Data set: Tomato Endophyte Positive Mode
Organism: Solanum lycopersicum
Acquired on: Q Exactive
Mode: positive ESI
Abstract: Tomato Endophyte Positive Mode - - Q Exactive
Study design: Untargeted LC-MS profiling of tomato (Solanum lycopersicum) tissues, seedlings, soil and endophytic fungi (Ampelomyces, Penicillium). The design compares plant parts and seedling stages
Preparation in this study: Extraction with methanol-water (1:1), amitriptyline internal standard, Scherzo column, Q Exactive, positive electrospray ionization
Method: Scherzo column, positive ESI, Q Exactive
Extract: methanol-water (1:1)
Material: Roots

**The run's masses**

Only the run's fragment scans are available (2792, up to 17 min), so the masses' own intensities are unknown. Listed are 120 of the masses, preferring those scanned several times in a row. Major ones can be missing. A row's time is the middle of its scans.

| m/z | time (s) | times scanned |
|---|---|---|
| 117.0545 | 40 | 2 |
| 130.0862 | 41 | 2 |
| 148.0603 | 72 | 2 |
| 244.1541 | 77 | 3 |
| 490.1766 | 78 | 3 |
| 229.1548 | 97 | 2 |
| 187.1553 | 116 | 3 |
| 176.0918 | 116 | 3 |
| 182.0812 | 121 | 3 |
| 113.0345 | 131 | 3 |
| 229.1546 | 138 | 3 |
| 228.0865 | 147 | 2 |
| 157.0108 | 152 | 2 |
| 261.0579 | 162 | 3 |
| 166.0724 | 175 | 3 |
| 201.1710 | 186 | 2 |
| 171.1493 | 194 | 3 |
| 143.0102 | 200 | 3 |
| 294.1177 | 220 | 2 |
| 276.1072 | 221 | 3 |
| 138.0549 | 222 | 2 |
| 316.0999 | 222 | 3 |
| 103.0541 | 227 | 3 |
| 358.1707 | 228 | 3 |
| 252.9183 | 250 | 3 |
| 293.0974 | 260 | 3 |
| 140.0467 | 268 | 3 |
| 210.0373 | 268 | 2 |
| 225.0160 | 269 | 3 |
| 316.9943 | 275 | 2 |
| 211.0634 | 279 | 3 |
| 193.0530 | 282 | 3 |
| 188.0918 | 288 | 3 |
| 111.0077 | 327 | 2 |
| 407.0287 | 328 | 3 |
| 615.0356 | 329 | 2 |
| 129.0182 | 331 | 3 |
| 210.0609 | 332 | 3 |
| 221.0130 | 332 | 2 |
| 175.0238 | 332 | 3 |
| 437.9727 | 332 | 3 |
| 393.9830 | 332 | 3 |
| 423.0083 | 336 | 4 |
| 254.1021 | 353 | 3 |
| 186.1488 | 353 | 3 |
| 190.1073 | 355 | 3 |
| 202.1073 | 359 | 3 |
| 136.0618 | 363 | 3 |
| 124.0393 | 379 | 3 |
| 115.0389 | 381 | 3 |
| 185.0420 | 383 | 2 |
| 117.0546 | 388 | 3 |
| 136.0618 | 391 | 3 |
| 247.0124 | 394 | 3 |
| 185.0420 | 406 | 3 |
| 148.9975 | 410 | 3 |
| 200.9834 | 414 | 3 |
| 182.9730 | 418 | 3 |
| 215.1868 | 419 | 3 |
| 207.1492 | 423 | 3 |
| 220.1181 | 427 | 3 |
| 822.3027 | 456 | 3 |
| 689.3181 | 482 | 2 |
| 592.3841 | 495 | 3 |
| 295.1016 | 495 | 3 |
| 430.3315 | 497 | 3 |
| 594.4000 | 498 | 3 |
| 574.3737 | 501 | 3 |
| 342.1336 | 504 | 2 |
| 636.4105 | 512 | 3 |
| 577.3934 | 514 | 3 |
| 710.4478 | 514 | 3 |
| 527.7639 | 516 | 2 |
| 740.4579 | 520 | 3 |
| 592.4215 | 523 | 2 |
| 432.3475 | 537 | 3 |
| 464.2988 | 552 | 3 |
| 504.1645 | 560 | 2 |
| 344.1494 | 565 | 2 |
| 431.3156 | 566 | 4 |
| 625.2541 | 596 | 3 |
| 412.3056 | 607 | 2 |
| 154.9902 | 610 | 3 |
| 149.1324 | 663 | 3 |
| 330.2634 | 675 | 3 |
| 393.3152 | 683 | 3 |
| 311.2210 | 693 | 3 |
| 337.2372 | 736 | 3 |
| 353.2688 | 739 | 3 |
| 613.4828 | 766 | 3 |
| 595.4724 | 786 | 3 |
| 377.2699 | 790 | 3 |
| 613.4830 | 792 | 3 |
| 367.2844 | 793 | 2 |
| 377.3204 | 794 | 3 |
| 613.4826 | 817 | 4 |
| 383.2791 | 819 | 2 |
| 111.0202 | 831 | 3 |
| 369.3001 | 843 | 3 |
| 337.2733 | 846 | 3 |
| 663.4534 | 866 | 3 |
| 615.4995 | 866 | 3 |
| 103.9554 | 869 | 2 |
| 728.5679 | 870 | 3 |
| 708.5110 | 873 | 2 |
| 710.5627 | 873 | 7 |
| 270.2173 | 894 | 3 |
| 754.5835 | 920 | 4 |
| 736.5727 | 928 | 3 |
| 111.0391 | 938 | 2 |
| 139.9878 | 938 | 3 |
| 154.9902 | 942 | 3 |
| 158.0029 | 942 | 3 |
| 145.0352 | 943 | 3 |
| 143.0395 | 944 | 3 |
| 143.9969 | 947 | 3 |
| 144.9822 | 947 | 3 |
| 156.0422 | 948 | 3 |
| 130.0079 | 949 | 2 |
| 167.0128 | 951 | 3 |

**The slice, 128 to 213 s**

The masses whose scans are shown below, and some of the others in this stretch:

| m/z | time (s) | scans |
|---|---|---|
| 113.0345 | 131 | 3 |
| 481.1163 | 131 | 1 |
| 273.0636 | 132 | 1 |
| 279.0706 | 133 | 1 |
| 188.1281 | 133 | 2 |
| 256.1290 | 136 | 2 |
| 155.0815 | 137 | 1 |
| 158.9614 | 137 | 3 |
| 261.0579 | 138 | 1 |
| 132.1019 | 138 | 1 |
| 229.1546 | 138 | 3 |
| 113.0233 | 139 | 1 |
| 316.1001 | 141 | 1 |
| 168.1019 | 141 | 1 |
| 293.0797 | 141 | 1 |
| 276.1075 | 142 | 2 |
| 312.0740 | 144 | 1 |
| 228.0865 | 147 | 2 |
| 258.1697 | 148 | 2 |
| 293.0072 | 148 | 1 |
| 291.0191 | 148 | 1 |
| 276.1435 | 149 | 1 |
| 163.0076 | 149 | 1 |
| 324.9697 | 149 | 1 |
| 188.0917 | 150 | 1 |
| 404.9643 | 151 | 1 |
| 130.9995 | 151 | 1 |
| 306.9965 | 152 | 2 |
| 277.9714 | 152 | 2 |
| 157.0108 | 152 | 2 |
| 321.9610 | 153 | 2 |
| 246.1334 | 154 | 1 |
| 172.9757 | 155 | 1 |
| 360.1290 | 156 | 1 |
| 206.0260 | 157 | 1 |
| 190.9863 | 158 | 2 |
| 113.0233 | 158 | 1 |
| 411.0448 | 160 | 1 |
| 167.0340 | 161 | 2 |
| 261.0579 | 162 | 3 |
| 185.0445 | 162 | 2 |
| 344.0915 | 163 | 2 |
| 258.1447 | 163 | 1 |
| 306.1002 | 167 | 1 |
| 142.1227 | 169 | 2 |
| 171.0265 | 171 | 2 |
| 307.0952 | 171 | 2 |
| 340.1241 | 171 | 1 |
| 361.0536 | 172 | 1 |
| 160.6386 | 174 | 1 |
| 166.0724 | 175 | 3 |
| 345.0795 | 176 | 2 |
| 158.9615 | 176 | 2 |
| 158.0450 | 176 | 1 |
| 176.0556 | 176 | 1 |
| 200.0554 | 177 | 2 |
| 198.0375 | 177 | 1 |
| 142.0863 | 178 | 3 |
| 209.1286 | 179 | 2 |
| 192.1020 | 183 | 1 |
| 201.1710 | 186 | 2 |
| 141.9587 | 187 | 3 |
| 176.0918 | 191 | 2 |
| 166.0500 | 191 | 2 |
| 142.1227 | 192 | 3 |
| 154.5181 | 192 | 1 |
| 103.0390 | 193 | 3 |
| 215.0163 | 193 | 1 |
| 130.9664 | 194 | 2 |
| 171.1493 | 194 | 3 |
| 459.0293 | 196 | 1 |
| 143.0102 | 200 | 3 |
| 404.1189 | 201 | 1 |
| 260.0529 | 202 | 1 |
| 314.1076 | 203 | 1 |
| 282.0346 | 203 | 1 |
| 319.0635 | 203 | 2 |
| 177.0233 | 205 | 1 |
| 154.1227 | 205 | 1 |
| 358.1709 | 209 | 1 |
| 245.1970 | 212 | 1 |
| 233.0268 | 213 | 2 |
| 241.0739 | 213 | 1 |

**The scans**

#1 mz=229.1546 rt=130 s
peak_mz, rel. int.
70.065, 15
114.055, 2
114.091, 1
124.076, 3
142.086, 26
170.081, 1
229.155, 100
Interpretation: Tentatively Tmap, CC(C(=O)N1CCCC1C(=O)[O-])[N+](C)(C)C (C11H21N2O3, [M]+). Estimated probability 0.69. Likely class: Carboxylic acids and derivatives.
Possible structures for C11H20N2O3 [M]+ (probability):
- Tmap, CC(C(=O)N1CCCC1C(=O)[O-])[N+](C)(C)C 69%
- none of these 31%
Assigned peaks:
- 70.065: C4H8N+
- 114.055: C5H8NO2+
- 114.091: C6H12NO+
- 124.076: C7H10NO+
- 142.086: C7H12NO2+ loss of C4H9NO
- 170.081: C8H12NO3+ loss of C3H9N
- 229.155: C11H21N2O3+ (precursor)

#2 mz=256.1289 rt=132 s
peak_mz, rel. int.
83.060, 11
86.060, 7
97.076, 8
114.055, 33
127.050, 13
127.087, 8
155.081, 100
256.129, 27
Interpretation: Ion formula C11H18N3O4+; adduct and structure open. Estimated probability 0.96. Likely class: Carboxylic acids and derivatives.
Assigned peaks:
- 83.060: C4H7N2+
- 86.060: C4H8NO+
- 97.076: C5H9N2+
- 114.055: C5H8NO2+
- 127.050: C5H7N2O2+
- 127.087: C6H11N2O+
- 155.081: C7H11N2O2+
- 256.129: C11H18N3O4+ (precursor)

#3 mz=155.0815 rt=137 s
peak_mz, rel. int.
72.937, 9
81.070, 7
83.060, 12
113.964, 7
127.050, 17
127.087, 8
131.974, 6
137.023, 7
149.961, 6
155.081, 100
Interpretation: Ion formula C7H11N2O2+; adduct and structure open. Estimated probability 1.00.
Assigned peaks:
- 81.070: C6H9+ loss of CH2N2O2
- 83.060: C4H7N2+ loss of C3H4O2
- 127.050: C5H7N2O2+ loss of C2H4
- 127.087: C6H11N2O+ loss of CO
- 155.081: C7H11N2O2+ (precursor)

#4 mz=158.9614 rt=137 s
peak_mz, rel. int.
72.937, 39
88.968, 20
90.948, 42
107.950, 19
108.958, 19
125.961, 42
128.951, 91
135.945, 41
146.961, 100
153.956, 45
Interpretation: Likely salt cluster ion. Estimated probability 0.80.

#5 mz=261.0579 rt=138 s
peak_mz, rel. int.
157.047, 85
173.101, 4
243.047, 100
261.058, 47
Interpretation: Likely formula C8H14O8 ([M+Na]+, ion C8H14NaO8+). Estimated probability 0.98.
Possible structures for C8H14O8 [M+Na]+ (probability):
- 3-Deoxy-manno-oct-2-ulosonic acid, O=C(O)C1(O)CC(O)C(O)C(C(O)CO)O1 29%
- O=C(O)C1(O)CC(O)C(C(O)C(O)CO)O1 4%
- CC(O)C(O)C(O)C(O)C(O)C(=O)C(=O)O (in silico) 3%
- none of these 64%
Assigned peaks:
- 157.047: C5H10NaO4+
- 243.047: C8H12NaO7+ loss of H2O
- 261.058: C8H14NaO8+ (precursor)

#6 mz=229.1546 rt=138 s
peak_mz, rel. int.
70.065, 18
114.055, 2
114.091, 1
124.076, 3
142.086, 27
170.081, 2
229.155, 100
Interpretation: Tentatively Tmap, CC(C(=O)N1CCCC1C(=O)[O-])[N+](C)(C)C (C11H21N2O3, [M]+). Estimated probability 0.69. Likely class: Carboxylic acids and derivatives.
Possible structures for C11H20N2O3 [M]+ (probability):
- Tmap, CC(C(=O)N1CCCC1C(=O)[O-])[N+](C)(C)C 69%
- none of these 31%
Assigned peaks:
- 70.065: C4H8N+
- 114.055: C5H8NO2+
- 114.091: C6H12NO+
- 124.076: C7H10NO+
- 142.086: C7H12NO2+ loss of C4H9NO
- 170.081: C8H12NO3+ loss of C3H9N
- 229.155: C11H21N2O3+ (precursor)

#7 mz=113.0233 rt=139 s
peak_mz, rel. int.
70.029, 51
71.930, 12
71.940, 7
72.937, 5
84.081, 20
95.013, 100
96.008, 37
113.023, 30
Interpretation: Losses from the precursor: H2O to 95.013. Low-mass fragments fit 95.013 C5H3O2+. Formula: undetermined. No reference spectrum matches.

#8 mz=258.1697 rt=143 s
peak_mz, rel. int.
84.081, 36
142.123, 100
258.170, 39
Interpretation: Tentative formulas, best first: C13H24NO4+, score 0.83. Under C13H24NO4+: assigned product ions: 142.123 C8H16NO+, 84.081 C5H10N+. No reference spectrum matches.

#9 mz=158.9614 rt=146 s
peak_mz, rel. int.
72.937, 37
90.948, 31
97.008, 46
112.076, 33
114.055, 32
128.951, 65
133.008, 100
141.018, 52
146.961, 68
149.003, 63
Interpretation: Likely salt cluster ion. This scan alone may not settle the call. Estimated probability 0.78.

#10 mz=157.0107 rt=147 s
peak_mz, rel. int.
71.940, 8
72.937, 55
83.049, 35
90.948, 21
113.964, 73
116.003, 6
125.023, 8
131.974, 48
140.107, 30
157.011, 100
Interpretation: Likely inorganic or metal-containing ion. Estimated probability 0.80.

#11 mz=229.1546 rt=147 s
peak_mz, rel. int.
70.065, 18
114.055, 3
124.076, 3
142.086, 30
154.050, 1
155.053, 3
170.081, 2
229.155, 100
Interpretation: Tentatively Tmap, CC(C(=O)N1CCCC1C(=O)[O-])[N+](C)(C)C (C11H21N2O3, [M]+). Estimated probability 0.67. Likely class: Carboxylic acids and derivatives.
Possible structures for C11H20N2O3 [M]+ (probability):
- Tmap, CC(C(=O)N1CCCC1C(=O)[O-])[N+](C)(C)C 67%
- none of these 33%
Assigned peaks:
- 70.065: C4H8N+
- 114.055: C5H8NO2+
- 124.076: C7H10NO+
- 142.086: C7H12NO2+ loss of C4H9NO
- 170.081: C8H12NO3+ loss of C3H9N
- 229.155: C11H21N2O3+ (precursor)

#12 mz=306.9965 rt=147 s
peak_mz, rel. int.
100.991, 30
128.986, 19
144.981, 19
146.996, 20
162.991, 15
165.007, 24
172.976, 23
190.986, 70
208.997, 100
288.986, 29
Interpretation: Probably not a sample metabolite as such: calcium adduct ion, CaC8H11O10+. Estimated probability 0.92.

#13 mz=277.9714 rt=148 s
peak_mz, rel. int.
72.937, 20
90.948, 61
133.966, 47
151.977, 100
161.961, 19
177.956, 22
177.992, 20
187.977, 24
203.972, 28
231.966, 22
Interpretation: Likely inorganic or metal-containing ion. Estimated probability 0.80.

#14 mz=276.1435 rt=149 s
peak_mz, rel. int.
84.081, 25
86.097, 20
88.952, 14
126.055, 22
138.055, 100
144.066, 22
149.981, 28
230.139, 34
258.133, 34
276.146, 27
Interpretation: Best ion formula, uncertain: C12H22NO6+. Estimated probability 0.74.
Possible structures for C12H23NO7 [M+H-H2O]+ (probability):
- CC(C)CC(NCC(=O)C(O)C(O)C(O)CO)C(=O)O 14%
- none of these 86%
Assigned peaks:
- 84.081: C5H10N+
- 86.097: C5H12N+
- 126.055: C6H8NO2+
- 138.055: C7H8NO2+
- 144.066: C6H10NO3+
- 230.139: C11H20NO4+ loss of CH2O2
- 258.133: C12H20NO5+ loss of H2O
- 276.146: C12H22NO6+ (precursor)

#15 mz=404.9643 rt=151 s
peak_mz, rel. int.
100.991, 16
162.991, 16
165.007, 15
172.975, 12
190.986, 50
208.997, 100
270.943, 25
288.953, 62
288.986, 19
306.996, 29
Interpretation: Formula: undetermined. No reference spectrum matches.

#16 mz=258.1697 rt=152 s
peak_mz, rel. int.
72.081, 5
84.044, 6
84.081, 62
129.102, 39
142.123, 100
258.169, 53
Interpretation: Low-mass fragments fit 142.123 C8H16NO+, 84.081 C5H10N+, 84.044 C4H6NO+. Possible markers: 84.081 (lysine or pipecolate immonium). Formula: undetermined. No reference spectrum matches.

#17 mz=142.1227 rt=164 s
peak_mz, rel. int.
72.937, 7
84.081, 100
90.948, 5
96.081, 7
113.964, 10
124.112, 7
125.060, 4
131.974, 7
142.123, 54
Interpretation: Likely formula C8H15NO ([M+H]+, ion C8H16NO+). Estimated probability 0.72.
Possible structures for C8H15NO [M+H]+ (probability):
- Hygrine, CC(=O)CC1CCCN1C 25%
- Pelletierine, CC(=O)CC1CCCCN1 10%
- none of these 65%
Assigned peaks:
- 84.081: C5H10N+ loss of C3H6O
- 96.081: C6H10N+ loss of C2H6O
- 124.112: C8H14N+ loss of H2O
- 142.123: C8H16NO+ (precursor)

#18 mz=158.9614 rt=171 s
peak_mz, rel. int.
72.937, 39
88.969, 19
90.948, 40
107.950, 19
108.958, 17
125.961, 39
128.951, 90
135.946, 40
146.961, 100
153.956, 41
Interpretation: Likely salt cluster ion. Estimated probability 0.80.

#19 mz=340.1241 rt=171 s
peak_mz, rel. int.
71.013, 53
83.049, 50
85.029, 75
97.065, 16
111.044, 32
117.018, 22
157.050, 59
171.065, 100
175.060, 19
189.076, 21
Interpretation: Likely formula C12H18O10 ([M+NH4]+, ion C12H22NO10+). Estimated probability 0.76.
Possible structures for C12H18O10 [M+NH4]+ (probability):
- Lepidimoic acid, CC1OC(O)C(OC2OC(C(=O)O)=CC(O)C2O)C(O)C1O 17%
- CC(O)C(O)C(O)C(C=O)OC1OC(C(=O)O)=CC(O)C1O 3%
- none of these 80%
Assigned peaks:
- 71.013: C3H3O2+
- 83.049: C5H7O+
- 85.029: C4H5O2+
- 97.065: C6H9O+
- 111.044: C6H7O2+
- 117.018: C4H5O4+
- 157.050: C7H9O4+
- 171.065: C8H11O4+
- 175.060: C7H11O5+
- 189.076: C8H13O5+

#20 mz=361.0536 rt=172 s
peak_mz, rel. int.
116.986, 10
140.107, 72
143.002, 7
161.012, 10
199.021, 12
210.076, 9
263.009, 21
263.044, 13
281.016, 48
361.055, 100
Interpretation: Appears at about the same time as scan 19, and together they fit one molecule, C12H18O10, as [M+NH4]+ there and [M+K]+ here. So this ion is probably C12H18KO10+.

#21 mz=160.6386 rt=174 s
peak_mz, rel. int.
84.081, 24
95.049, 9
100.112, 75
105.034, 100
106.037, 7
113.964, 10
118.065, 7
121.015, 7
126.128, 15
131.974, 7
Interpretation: Formula: undetermined. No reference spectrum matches.

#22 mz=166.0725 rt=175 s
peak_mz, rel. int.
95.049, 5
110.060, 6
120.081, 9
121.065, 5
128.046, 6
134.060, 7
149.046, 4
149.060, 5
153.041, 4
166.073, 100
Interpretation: Ion formula C6H8N5O+; adduct and structure open. This scan alone may not settle the call.

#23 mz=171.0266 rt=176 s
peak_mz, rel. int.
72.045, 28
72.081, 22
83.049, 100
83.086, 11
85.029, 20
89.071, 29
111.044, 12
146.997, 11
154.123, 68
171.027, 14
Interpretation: Best ion formula, uncertain: C5H8NaO5+.

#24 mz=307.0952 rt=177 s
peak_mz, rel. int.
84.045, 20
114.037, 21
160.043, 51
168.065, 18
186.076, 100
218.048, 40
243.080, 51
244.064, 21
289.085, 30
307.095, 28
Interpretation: Best ion formula, uncertain: C11H19N2O6S+. Estimated probability 0.52.
Assigned peaks:
- 84.045: C4H6NO+
- 114.037: C5H8NS+
- 160.043: C6H10NO2S+
- 168.065: C8H10NO3+
- 186.076: C8H12NO4+
- 218.048: C8H12NO4S+ loss of C3H7NO2
- 243.080: C10H15N2O3S+ loss of CH2O2 + H2O
- 244.064: C10H14NO4S+ loss of CH5NO2
- 289.085: C11H17N2O5S+ loss of H2O
- 307.095: C11H19N2O6S+ (precursor)

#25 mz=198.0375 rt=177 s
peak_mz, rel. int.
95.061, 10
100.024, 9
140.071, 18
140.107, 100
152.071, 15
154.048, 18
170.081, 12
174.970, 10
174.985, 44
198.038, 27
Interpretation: Ion formula C6H9NNaO5+; adduct and structure open. Another ion of the same compound would help confirm this. Much of the strong signal is not assigned to this ion.

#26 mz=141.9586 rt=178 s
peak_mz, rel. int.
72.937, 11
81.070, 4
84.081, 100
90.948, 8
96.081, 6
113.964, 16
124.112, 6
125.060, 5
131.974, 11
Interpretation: Probably not a sample metabolite as such: iron adduct ion, FeC3H4NO2+. Estimated probability 0.92.

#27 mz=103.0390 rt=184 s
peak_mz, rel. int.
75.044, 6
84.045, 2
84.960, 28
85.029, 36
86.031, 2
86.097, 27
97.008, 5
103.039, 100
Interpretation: Losses from the precursor: H2O to 85.029, CO to 75.044. Low-mass fragments fit 85.029 C4H5O2+, 75.044 C3H7O2+. Formula: undetermined. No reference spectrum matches.

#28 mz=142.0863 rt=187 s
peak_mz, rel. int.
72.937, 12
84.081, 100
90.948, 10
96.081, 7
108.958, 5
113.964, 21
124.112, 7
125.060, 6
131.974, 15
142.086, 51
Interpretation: Best ion formula, uncertain: C7H12NO2+. Estimated probability 0.85.
Assigned peaks:
- 84.081: C5H10N+ loss of C2H2O2
- 96.081: C6H10N+ loss of CH2O2
- 125.060: C7H9O2+ loss of NH3
- 142.086: C7H12NO2+ (precursor)

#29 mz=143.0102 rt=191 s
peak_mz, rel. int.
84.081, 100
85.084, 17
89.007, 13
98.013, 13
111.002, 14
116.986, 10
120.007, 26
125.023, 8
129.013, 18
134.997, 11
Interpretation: Formula: undetermined. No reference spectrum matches.

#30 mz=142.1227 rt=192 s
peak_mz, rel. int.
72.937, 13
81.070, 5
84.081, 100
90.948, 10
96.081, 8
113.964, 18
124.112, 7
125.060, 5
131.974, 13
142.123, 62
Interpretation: Likely formula C8H15NO ([M+H]+, ion C8H16NO+). Estimated probability 0.71.
Possible structures for C8H15NO [M+H]+ (probability):
- Hygrine, CC(=O)CC1CCCN1C 25%
- Pelletierine, CC(=O)CC1CCCCN1 10%
- none of these 65%
Assigned peaks:
- 81.070: C6H9+ loss of C2H7NO
- 84.081: C5H10N+ loss of C3H6O
- 96.081: C6H10N+ loss of C2H6O
- 124.112: C8H14N+ loss of H2O
- 142.123: C8H16NO+ (precursor)

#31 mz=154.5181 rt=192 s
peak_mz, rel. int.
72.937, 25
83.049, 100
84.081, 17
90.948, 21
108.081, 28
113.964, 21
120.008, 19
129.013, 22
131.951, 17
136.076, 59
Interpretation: Formula: undetermined. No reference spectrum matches.

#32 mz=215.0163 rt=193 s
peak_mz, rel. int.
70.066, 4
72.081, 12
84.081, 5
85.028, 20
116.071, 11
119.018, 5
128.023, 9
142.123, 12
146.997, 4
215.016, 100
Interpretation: Low-mass fragments fit 85.028 C4H5O2+. Formula: undetermined. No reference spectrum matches.

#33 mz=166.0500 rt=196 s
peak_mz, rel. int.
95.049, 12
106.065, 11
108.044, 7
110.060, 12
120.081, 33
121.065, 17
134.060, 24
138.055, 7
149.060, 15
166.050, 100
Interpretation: Best ion formula, uncertain: C8H8NO3+.

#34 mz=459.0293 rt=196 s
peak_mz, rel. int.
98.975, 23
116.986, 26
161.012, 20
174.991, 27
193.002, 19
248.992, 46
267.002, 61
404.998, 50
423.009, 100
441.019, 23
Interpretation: Losses from the precursor: H2O to 441.019, 2 H2O to 423.009, 3 H2O to 404.998. Formula: undetermined. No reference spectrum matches.

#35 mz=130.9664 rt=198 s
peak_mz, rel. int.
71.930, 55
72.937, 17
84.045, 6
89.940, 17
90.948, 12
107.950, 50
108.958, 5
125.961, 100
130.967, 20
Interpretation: Likely inorganic or metal-containing ion. Estimated probability 0.80.

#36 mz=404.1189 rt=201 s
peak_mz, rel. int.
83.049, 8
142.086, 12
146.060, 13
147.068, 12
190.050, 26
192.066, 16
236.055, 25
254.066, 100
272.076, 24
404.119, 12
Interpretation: Best ion formula, uncertain: C16H22NO11+. Estimated probability 0.87.
Assigned peaks:
- 83.049: C5H7O+
- 142.086: C7H12NO2+
- 146.060: C9H8NO+
- 147.068: C9H9NO+•
- 190.050: C10H8NO3+
- 192.066: C10H10NO3+
- 236.055: C11H10NO5+
- 254.066: C11H12NO6+
- 272.076: C11H14NO7+
- 404.119: C16H22NO11+ (precursor)

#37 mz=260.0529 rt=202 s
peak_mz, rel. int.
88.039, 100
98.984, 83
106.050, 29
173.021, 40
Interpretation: [M+H]+ of C6H14NO8P, probably glycero-3-phosphoserine, NC(COP(=O)(O)OCC(O)CO)C(=O)O. Estimated probability 0.75. Likely class: Glycerophospholipids.
Possible structures for C6H14NO8P [M+H]+ (probability):
- glycero-3-phosphoserine, NC(COP(=O)(O)OCC(O)CO)C(=O)O 75%
- NC(COP(=O)(O)OC(CO)CO)C(=O)O 5%
- none of these 20%
Assigned peaks:
- 88.039: C3H6NO2+
- 98.984: H4O4P+
- 106.050: C3H8NO3+
- 173.021: C3H10O6P+ loss of C3H5NO2

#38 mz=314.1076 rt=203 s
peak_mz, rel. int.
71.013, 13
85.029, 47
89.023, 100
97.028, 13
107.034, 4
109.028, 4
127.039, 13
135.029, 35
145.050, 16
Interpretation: Likely formula C10H16O10 ([M+NH4]+, ion C10H20NO10+). Estimated probability 0.94.
Possible structures for C10H16O10 [M+NH4]+ (probability):
- O=CC(OC(=O)C(O)CC(=O)O)C(O)C(O)C(O)CO 10%
- O=C(CC(O)C(=O)O)OCC1OC(O)C(O)C(O)C1O (in silico) 9%
- O=C(O)CC(O)C(=O)OCC1OC(O)C(O)C(O)C1O 7%
- none of these 74%
Assigned peaks:
- 71.013: C3H3O2+
- 85.029: C4H5O2+
- 89.023: C3H5O3+
- 97.028: C5H5O2+
- 107.034: C3H7O4+
- 109.028: C6H5O2+
- 127.039: C6H7O3+
- 135.029: C4H7O5+
- 145.050: C6H9O4+

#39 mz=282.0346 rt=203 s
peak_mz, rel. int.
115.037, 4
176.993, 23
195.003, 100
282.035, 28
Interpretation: Comes out with scan 37, and together they fit one molecule, C6H14NO8P, as [M+H]+ there and [M+Na]+ here. Tentatively glycero-3-phosphoserine, NC(COP(=O)(O)OCC(O)CO)C(=O)O (C6H14NO8P, [M+Na]+). Estimated probability 0.68.
Possible structures for C6H14NO8P [M+Na]+ (probability):
- glycero-3-phosphoserine, NC(COP(=O)(O)OCC(O)CO)C(=O)O 68%
- NC(COP(=O)(O)OC(CO)CO)C(=O)O 7%
- none of these 25%
Assigned peaks:
- 115.037: C3H8NaO3+
- 176.993: C3H7NaO5P+
- 195.003: C3H9NaO6P+ loss of C3H5NO2
- 282.035: C6H14NNaO8P+ (precursor)

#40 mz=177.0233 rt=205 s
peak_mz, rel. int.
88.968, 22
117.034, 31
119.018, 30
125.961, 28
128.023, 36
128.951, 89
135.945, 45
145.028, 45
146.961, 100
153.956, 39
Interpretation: Formula: undetermined. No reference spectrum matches.

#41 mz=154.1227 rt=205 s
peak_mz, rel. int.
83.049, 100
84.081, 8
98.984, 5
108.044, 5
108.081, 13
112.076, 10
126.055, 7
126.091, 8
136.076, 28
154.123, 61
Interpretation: Ion formula C9H16NO+; adduct and structure open. Estimated probability 0.98.
Assigned peaks:
- 83.049: C5H7O+ loss of C4H9N
- 84.081: C5H10N+ loss of C4H6O
- 108.081: C7H10N+ loss of C2H6O
- 112.076: C6H10NO+ loss of C3H6
- 126.091: C7H12NO+ loss of C2H4
- 154.123: C9H16NO+ (precursor)

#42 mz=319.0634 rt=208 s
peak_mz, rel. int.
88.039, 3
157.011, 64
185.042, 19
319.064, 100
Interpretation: Appears at about the same time as scan 38, and the two masses fit one molecule, C10H16O10, as [M+NH4]+ there and [M+Na]+ here. Going by this scan only: Losses from the precursor: C6H10O5 to 157.011. Formula: undetermined. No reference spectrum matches.

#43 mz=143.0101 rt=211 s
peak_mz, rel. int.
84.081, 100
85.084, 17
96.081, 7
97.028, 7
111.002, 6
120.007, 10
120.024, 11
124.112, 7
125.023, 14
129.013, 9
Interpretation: Formula: undetermined. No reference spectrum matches.

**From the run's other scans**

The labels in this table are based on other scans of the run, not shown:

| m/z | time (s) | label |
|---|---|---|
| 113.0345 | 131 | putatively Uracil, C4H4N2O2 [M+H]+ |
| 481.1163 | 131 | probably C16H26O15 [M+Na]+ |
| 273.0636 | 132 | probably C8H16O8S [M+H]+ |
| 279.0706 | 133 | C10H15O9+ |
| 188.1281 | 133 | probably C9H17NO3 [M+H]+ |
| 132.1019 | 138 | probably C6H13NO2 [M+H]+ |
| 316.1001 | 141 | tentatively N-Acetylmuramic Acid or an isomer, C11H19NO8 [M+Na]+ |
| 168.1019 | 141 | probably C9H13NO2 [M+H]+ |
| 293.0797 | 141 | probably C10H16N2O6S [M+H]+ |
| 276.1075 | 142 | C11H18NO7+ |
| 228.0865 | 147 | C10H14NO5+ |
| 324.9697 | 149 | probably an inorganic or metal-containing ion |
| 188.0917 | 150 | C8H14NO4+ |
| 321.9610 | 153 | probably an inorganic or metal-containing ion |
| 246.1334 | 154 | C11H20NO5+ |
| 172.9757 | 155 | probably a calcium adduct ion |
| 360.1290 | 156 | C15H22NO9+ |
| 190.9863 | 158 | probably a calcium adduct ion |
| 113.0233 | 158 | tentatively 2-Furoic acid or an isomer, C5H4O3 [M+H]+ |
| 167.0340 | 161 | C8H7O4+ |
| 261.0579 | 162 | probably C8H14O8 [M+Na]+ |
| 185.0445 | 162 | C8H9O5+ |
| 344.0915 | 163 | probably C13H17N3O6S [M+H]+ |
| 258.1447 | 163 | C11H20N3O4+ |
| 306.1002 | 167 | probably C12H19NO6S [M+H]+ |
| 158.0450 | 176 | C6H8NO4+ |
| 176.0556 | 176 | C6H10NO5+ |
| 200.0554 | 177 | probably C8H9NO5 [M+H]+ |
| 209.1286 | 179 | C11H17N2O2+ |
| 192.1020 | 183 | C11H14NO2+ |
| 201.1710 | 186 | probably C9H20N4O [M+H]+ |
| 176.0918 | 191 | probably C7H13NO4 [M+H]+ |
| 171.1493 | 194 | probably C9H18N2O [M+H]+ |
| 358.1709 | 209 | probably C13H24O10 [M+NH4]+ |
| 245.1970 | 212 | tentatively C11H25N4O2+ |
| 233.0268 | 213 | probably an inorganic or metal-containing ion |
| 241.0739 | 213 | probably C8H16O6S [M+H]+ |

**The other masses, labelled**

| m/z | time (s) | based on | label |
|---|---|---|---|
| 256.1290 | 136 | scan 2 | C11H18N3O4+ |
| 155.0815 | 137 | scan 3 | C7H11N2O2+ |
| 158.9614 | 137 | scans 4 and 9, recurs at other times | probably a salt cluster ion (perhaps background, or a peak's tail) |
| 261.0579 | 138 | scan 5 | probably C8H14O8 [M+Na]+ |
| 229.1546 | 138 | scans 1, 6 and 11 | tentatively Tmap, C11H21N2O3 [M]+ |
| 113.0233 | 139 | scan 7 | unlabelled |
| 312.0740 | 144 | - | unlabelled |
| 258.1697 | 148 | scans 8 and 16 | unlabelled |
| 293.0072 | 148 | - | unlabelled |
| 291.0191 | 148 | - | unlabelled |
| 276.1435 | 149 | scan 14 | tentatively C12H22NO6+ |
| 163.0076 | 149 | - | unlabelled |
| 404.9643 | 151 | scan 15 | unlabelled |
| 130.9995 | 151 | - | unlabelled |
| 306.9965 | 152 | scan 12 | probably a calcium adduct ion |
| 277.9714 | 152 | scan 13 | probably an inorganic or metal-containing ion |
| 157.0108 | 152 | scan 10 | probably an inorganic or metal-containing ion |
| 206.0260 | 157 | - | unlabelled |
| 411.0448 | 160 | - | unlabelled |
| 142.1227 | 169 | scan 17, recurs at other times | probably C8H15NO [M+H]+ (perhaps background, or a peak's tail) |
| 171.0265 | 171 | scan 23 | tentatively C5H8NaO5+ |
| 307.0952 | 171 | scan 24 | tentatively C11H19N2O6S+ |
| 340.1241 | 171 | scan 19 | probably C12H18O10 [M+NH4]+ |
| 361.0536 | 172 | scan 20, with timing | probably [M+K]+ of the molecule that gives 340.1241 (C12H18O10) |
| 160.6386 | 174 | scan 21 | unlabelled |
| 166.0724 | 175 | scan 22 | probably C6H8N5O+ |
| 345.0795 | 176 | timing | probably [M+Na]+ of the molecule that gives 340.1241 (C12H18O10) |
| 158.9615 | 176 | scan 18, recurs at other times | probably a salt cluster ion (perhaps background, or a peak's tail) |
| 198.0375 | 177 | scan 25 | probably C6H9NNaO5+ (the spectrum may be mixed) |
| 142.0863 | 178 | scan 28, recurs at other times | tentatively C7H12NO2+ (perhaps background, or a peak's tail) |
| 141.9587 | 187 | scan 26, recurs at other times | probably an iron adduct ion (perhaps background, or a peak's tail) |
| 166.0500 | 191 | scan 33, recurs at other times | tentatively C8H8NO3+ (perhaps background, or a peak's tail) |
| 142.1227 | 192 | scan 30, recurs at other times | probably C8H15NO [M+H]+ (perhaps background, or a peak's tail) |
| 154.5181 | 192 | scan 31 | unlabelled |
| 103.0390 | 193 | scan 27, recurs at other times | unlabelled (perhaps background, or a peak's tail) |
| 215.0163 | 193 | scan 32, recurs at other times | unlabelled (perhaps background, or a peak's tail) |
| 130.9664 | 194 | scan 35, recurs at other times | probably an inorganic or metal-containing ion (perhaps background, or a peak's tail) |
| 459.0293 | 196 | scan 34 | unlabelled |
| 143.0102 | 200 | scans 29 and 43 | unlabelled |
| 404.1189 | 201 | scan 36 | tentatively C16H22NO11+ |
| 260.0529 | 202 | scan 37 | likely glycero-3-phosphoserine, C6H14NO8P [M+H]+ |
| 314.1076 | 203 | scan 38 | probably C10H16O10 [M+NH4]+ |
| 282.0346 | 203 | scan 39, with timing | probably [M+Na]+ of the molecule that gives 260.0529 (likely glycero-3-phosphoserine) |
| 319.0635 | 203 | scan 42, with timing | probably [M+Na]+ of the molecule that gives 314.1076 (C10H16O10) |
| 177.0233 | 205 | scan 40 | unlabelled |
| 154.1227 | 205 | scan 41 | C9H16NO+ |

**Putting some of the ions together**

- At 171 s, 3 masses probably come from one molecule, C12H18O10: 340.1241 [M+NH4]+, 345.0795 [M+Na]+ and 361.0536 [M+K]+.
- At 202 s, 2 masses probably come from one molecule, likely glycero-3-phosphoserine (C6H14NO8P): 260.0529 [M+H]+ and 282.0346 [M+Na]+.
- At 203 s, 2 masses probably come from one molecule, C10H16O10: 314.1076 [M+NH4]+ and 319.0635 [M+Na]+.